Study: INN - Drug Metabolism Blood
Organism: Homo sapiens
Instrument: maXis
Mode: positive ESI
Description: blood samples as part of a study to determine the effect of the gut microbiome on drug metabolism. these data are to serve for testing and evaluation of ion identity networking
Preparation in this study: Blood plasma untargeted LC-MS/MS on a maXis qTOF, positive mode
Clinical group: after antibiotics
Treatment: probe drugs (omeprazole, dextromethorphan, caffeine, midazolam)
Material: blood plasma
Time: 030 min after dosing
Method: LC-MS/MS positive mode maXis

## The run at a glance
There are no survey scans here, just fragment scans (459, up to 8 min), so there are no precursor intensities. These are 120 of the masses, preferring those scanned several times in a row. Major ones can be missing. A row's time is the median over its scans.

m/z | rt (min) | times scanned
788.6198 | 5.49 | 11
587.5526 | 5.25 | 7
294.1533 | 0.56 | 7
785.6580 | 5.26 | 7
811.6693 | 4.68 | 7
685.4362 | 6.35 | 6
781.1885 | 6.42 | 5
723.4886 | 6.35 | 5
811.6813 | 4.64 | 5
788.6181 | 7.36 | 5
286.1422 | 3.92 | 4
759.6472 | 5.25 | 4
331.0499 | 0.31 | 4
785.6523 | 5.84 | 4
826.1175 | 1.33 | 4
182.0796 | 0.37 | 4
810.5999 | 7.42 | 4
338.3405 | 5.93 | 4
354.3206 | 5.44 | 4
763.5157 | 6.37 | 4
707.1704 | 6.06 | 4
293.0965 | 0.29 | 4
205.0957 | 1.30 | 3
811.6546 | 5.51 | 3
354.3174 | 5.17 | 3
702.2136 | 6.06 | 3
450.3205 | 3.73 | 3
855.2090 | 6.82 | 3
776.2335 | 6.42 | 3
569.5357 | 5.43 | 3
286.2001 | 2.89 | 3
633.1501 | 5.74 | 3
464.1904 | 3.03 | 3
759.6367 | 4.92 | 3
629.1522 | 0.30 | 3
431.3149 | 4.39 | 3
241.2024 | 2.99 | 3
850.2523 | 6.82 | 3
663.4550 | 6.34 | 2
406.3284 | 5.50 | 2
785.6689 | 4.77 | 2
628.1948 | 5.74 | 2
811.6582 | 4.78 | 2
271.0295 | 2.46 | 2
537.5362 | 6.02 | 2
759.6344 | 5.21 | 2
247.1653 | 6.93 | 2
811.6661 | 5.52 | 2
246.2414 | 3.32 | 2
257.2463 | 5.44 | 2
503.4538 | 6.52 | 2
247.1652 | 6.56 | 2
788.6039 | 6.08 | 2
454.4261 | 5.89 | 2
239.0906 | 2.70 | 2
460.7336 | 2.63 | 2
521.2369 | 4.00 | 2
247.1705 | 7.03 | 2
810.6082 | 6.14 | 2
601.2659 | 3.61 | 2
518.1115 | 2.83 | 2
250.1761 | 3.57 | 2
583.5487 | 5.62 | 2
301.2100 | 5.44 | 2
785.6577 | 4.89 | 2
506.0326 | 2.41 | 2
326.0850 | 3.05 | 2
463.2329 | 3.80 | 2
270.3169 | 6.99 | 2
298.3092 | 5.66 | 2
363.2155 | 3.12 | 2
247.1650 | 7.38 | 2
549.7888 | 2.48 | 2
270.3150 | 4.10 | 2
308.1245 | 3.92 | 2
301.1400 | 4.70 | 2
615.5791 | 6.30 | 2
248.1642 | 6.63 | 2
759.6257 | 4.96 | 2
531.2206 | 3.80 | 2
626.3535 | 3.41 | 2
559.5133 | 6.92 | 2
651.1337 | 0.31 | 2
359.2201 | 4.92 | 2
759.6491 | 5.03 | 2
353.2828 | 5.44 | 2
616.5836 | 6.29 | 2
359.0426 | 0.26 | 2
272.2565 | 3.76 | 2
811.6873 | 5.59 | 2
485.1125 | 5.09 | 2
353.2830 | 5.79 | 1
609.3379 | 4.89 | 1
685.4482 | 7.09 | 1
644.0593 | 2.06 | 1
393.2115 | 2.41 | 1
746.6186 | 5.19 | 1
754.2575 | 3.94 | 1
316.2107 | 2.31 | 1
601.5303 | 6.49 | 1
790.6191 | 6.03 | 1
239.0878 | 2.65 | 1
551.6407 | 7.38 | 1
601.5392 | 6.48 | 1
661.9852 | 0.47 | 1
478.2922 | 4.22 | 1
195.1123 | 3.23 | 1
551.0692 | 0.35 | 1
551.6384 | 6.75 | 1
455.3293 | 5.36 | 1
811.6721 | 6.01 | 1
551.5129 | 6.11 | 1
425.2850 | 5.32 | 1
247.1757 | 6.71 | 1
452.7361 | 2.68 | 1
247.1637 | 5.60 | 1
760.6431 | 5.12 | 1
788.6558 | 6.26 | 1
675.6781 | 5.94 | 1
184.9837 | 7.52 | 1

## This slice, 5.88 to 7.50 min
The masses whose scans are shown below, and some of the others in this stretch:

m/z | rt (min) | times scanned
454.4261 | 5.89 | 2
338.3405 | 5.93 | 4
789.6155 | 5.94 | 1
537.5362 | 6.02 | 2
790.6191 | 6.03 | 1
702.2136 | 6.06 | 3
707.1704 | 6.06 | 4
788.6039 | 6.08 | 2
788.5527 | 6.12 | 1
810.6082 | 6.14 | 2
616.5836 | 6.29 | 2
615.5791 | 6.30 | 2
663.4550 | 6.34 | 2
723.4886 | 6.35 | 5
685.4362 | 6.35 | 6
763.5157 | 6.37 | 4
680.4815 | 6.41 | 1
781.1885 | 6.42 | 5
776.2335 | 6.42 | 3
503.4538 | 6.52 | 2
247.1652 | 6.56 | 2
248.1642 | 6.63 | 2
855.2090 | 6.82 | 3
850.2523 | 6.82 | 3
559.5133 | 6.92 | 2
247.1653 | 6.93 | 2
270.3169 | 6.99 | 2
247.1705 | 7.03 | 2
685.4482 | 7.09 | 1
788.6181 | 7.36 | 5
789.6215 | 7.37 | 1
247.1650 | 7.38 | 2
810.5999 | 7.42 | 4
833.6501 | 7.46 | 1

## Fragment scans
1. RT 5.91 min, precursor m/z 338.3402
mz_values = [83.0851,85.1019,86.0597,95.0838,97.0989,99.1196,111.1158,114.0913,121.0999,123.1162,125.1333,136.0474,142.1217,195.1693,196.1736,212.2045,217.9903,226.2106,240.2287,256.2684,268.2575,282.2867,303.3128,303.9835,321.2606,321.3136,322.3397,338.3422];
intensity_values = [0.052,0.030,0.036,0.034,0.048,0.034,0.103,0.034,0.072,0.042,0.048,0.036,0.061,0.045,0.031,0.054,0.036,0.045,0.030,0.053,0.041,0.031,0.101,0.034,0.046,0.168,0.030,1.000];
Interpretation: Tentatively the lipid FA 22:1 amide (C22H43NO, [M+H]+).

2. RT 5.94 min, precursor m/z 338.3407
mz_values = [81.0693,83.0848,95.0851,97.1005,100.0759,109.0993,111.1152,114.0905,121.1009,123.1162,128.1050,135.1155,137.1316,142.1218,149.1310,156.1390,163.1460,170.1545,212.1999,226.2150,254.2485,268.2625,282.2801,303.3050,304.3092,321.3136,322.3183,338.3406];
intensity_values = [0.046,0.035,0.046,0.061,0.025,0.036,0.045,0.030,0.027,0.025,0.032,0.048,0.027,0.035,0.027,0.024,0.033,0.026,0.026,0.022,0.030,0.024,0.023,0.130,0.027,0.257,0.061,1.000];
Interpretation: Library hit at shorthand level: FA 22:1 amide | C22H43NO | [M+H]+. The chain is known only by its carbons and double bonds.
Peak assignments: 81.0693 = C6H9+ | 83.0848 = C6H11+ | 95.0851 = C7H11+ | 97.1005 = C7H13+ | 100.0759 = C5H10NO+ | 109.0993 = C8H13+ | 111.1152 = C8H15+ | 114.0905 = C6H12NO+ | 121.1009 = C9H13+ | 123.1162 = C9H15+ | 135.1155 = C10H15+ | 137.1316 = C10H17+ | 142.1218 = C8H16NO+ | 149.1310 = C11H17+ | 156.1390 = C9H18NO+ | 170.1545 = C10H20NO+ | 212.1999 = C13H26NO+ | 226.2150 = C14H28NO+ | 254.2485 = C16H32NO+ (C6H12 lost) | 268.2625 = C17H34NO+ (C5H10 lost) | 282.2801 = C18H36NO+ (C4H8 lost) | 303.3050 = C22H39+ (H2O + NH3 lost) | 321.3136 = C22H41O+ (NH3 lost) | 338.3406 = precursor

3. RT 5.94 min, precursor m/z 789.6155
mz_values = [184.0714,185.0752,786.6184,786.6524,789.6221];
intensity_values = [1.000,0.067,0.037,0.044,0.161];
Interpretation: Tentatively the lipid PC 36:1 (C44H86NO8P, [M+H]+). The selected precursor is its M+1 isotope peak. Confidence 0.56.

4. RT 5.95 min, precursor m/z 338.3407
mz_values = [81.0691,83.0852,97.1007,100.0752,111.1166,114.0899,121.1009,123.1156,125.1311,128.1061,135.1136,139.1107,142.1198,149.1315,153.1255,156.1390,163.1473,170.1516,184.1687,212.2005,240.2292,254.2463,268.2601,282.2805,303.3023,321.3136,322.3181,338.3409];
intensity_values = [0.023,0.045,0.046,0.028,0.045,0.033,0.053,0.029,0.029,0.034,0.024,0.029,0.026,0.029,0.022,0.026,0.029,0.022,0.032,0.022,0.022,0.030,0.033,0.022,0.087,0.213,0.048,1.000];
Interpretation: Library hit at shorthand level: FA 22:1 amide | C22H43NO | [M+H]+. The chain is known only by its carbons and double bonds.
Peak assignments: 81.0691 = C6H9+ | 83.0852 = C6H11+ | 97.1007 = C7H13+ | 100.0752 = C5H10NO+ | 111.1166 = C8H15+ | 114.0899 = C6H12NO+ | 121.1009 = C9H13+ | 123.1156 = C9H15+ | 125.1311 = C9H17+ | 128.1061 = C7H14NO+ | 139.1107 = C9H15O+ | 149.1315 = C11H17+ | 156.1390 = C9H18NO+ | 163.1473 = C12H19+ | 184.1687 = C11H22NO+ | 212.2005 = C13H26NO+ | 254.2463 = C16H32NO+ (C6H12 lost) | 282.2805 = C18H36NO+ (C4H8 lost) | 303.3023 = C22H39+ (H2O + NH3 lost) | 321.3136 = C22H41O+ (NH3 lost) | 338.3409 = precursor

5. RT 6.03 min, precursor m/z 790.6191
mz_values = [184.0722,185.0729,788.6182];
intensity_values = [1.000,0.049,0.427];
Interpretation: Ion formula probably C44H87NO8P+. The selected precursor is its M+2 isotope peak. Confidence 0.59.

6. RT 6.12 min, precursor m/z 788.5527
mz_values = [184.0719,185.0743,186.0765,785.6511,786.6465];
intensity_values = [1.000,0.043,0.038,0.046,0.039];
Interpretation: Probably PS 36:2, C42H78NO10P, as [M+H]+. Confidence 0.83.
Peak assignments: 184.0719 = C5H15NO4P+

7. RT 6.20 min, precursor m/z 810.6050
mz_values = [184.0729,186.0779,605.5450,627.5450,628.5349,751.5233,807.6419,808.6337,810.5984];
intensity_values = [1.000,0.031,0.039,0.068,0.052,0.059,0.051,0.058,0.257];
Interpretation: Ion C46H85NO8P+, likely [M+H]+ of C46H84NO8P; structure open. Confidence 0.83.
Peak assignments: 184.0729 = C5H15NO4P+ | 751.5233 = C43H76O8P+ (C3H9N lost) | 810.5984 = precursor

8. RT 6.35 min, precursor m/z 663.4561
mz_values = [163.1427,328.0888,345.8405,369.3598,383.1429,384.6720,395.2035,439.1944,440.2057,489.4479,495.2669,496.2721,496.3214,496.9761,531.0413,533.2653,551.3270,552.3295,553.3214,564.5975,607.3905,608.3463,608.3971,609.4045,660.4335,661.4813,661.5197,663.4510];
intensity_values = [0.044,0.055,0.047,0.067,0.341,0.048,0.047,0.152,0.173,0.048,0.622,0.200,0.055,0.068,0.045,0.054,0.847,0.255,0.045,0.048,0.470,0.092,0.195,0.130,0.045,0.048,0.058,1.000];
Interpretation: The ion is C42H64O4P+. Confidence 0.99.
Peak assignments: 383.1429 = C22H24O4P+ | 495.2669 = C30H40O4P+ | 551.3270 = C34H48O4P+ | 607.3905 = C38H56O4P+ (C4H8 lost) | 609.4045 = C38H58O4P+ (C4H6 lost) | 663.4510 = precursor

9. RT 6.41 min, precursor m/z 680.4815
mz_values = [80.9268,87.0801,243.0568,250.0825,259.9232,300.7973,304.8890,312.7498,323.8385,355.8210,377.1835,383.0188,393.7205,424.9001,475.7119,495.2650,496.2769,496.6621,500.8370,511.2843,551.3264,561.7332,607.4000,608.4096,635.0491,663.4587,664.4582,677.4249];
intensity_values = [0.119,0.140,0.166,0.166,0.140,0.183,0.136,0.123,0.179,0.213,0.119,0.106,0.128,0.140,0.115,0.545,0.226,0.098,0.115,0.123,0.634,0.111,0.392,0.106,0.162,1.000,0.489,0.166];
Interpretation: [M+NH4]+ of C42H63O4P, probably Tris(2,4-di-tert-butylphenyl)phosphate, CC(C)(C)c1ccc(OP(=O)(Oc2ccc(C(C)(C)C)cc2C(C)(C)C)Oc2ccc(C(C)(C)C)cc2C(C)(C)C)c(C(C)(C)C)c1. Confidence 0.79.
Peak assignments: 87.0801 = C5H11O+ | 377.1835 = C21H30O4P+ | 495.2650 = C30H40O4P+ | 551.3264 = C34H48O4P+ | 663.4587 = C42H64O4P+ (NH3 lost)
Candidates for C42H63O4P [M+NH4]+, with the chance of each: Tris(2,4-di-tert-butylphenyl)phosphate, CC(C)(C)c1ccc(OP(=O)(Oc2ccc(C(C)(C)C)cc2C(C)(C)C)Oc2ccc(C(C)(C)C)cc2C(C)(C)C)c(C(C)(C)C)c1 (0.79) | none of these (0.21)

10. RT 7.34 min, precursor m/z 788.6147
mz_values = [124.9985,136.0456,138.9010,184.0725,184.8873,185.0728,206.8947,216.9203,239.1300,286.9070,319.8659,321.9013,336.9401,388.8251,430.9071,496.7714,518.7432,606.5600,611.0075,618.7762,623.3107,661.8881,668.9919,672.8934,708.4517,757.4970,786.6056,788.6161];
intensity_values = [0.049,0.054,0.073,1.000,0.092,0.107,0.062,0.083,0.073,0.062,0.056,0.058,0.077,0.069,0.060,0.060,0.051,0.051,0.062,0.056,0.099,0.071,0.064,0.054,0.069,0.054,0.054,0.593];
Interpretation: Lipid: PC 36:1 (C44H86NO8P, [M+H]+). Sum composition; the individual chains are not resolved.
Peak assignments: 124.9985 = C2H6O4P+ | 184.0725 = C5H15NO4P+ | 788.6161 = precursor

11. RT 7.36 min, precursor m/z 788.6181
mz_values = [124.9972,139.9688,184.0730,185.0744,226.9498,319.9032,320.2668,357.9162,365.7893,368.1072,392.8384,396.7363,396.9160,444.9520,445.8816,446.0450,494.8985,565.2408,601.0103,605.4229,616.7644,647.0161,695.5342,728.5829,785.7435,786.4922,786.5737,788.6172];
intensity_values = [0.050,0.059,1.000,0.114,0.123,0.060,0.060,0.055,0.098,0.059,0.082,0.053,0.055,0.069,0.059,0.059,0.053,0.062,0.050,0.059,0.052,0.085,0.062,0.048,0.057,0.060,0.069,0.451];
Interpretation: phosphatidylcholine; PC 36:1; C44H86NO8P; [M+H]+. Sum composition; the individual chains are not resolved.
Peak assignments: 184.0730 = C5H15NO4P+ | 605.4229 = C32H62O8P+ | 695.5342 = C41H76O6P+ | 788.6172 = precursor

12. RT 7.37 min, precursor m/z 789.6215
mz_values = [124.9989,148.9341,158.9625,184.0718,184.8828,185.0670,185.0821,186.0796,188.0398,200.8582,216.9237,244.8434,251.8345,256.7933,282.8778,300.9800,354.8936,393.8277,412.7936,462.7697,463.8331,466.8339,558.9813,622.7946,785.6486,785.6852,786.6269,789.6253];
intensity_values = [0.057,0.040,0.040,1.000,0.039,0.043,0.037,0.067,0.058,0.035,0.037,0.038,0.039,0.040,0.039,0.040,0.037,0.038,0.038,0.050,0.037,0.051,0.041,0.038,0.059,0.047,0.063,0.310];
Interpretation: Tentatively the lipid PC 36:1 (C44H86NO8P, [M+H]+). The selected precursor is its M+1 isotope peak. Confidence 0.63.

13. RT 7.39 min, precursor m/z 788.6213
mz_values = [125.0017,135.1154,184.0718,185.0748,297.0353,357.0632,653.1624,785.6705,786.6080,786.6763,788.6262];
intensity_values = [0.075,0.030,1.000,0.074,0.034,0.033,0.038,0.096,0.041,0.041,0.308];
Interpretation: Fragments are those of a phosphatidylcholine. Mass fits PC 36:1, C44H86NO8P, as [M+H]+.
Peak assignments: 184.0718 = C5H15NO4P+

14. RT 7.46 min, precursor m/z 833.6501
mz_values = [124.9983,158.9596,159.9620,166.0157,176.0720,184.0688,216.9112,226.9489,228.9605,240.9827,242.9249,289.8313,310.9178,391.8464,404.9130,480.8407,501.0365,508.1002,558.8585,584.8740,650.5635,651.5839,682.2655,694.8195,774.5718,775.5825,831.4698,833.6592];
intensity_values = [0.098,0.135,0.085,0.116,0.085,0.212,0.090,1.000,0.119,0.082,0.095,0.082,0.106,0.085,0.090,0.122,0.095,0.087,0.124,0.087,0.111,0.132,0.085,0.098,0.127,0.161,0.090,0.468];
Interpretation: Ion formula probably C47H91N2NaO6P+. Another ion of the same compound would help confirm this.

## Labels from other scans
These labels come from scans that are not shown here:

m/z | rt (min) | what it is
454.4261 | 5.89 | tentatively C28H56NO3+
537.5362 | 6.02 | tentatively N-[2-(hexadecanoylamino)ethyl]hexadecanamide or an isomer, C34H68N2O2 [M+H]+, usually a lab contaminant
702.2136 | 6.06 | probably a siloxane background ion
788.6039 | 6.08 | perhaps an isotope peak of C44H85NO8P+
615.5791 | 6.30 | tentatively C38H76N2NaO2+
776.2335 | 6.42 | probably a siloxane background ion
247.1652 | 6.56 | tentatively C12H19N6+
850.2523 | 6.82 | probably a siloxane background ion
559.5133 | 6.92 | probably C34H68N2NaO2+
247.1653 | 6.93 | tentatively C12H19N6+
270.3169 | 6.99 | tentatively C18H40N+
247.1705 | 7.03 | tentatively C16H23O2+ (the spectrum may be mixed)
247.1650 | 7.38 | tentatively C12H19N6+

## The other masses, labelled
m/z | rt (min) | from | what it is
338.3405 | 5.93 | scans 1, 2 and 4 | putatively FA 22:1 amide, C22H43NO [M+H]+, usually a lab contaminant
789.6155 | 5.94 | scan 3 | perhaps an isotope peak of C44H87NO8P+
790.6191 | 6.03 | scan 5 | perhaps an isotope peak of C44H87NO8P+
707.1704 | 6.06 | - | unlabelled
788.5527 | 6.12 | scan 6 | likely PS 36:2, C42H78NO10P [M+H]+
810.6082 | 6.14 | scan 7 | probably C46H84NO8P [M+H]+
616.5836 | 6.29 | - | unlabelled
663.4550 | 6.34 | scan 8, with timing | probably [M+H]+ of the molecule that gives 680.4815 (likely Tris(2,4-di-tert-butylphenyl)phosphate), usually a lab contaminant
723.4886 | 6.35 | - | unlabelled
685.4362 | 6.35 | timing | probably [M+Na]+ of the molecule that gives 680.4815 (likely Tris(2,4-di-tert-butylphenyl)phosphate), usually a lab contaminant
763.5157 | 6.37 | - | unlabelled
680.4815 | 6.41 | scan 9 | likely Tris(2,4-di-tert-butylphenyl)phosphate, C42H63O4P [M+NH4]+, usually a lab contaminant
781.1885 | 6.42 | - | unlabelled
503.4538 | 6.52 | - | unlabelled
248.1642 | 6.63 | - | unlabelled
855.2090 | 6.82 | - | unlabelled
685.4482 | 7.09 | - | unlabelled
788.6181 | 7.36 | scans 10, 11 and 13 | PC 36:1, C44H86NO8P [M+H]+
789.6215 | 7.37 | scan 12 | perhaps an isotope peak of C44H87NO8P+
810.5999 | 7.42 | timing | probably [M+Na]+ of the molecule that gives 788.6181 (PC 36:1)
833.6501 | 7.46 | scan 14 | tentatively C47H91N2NaO6P+

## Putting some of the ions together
- At 6.41 min, 3 masses probably come from one molecule, likely Tris(2,4-di-tert-butylphenyl)phosphate (C42H63O4P), usually a lab contaminant: 680.4815 [M+NH4]+, 663.4550 [M+H]+ and 685.4362 [M+Na]+.
- At 7.36 min, 2 masses probably come from one molecule, PC 36:1 (C44H86NO8P): 788.6181 [M+H]+ and 810.5999 [M+Na]+.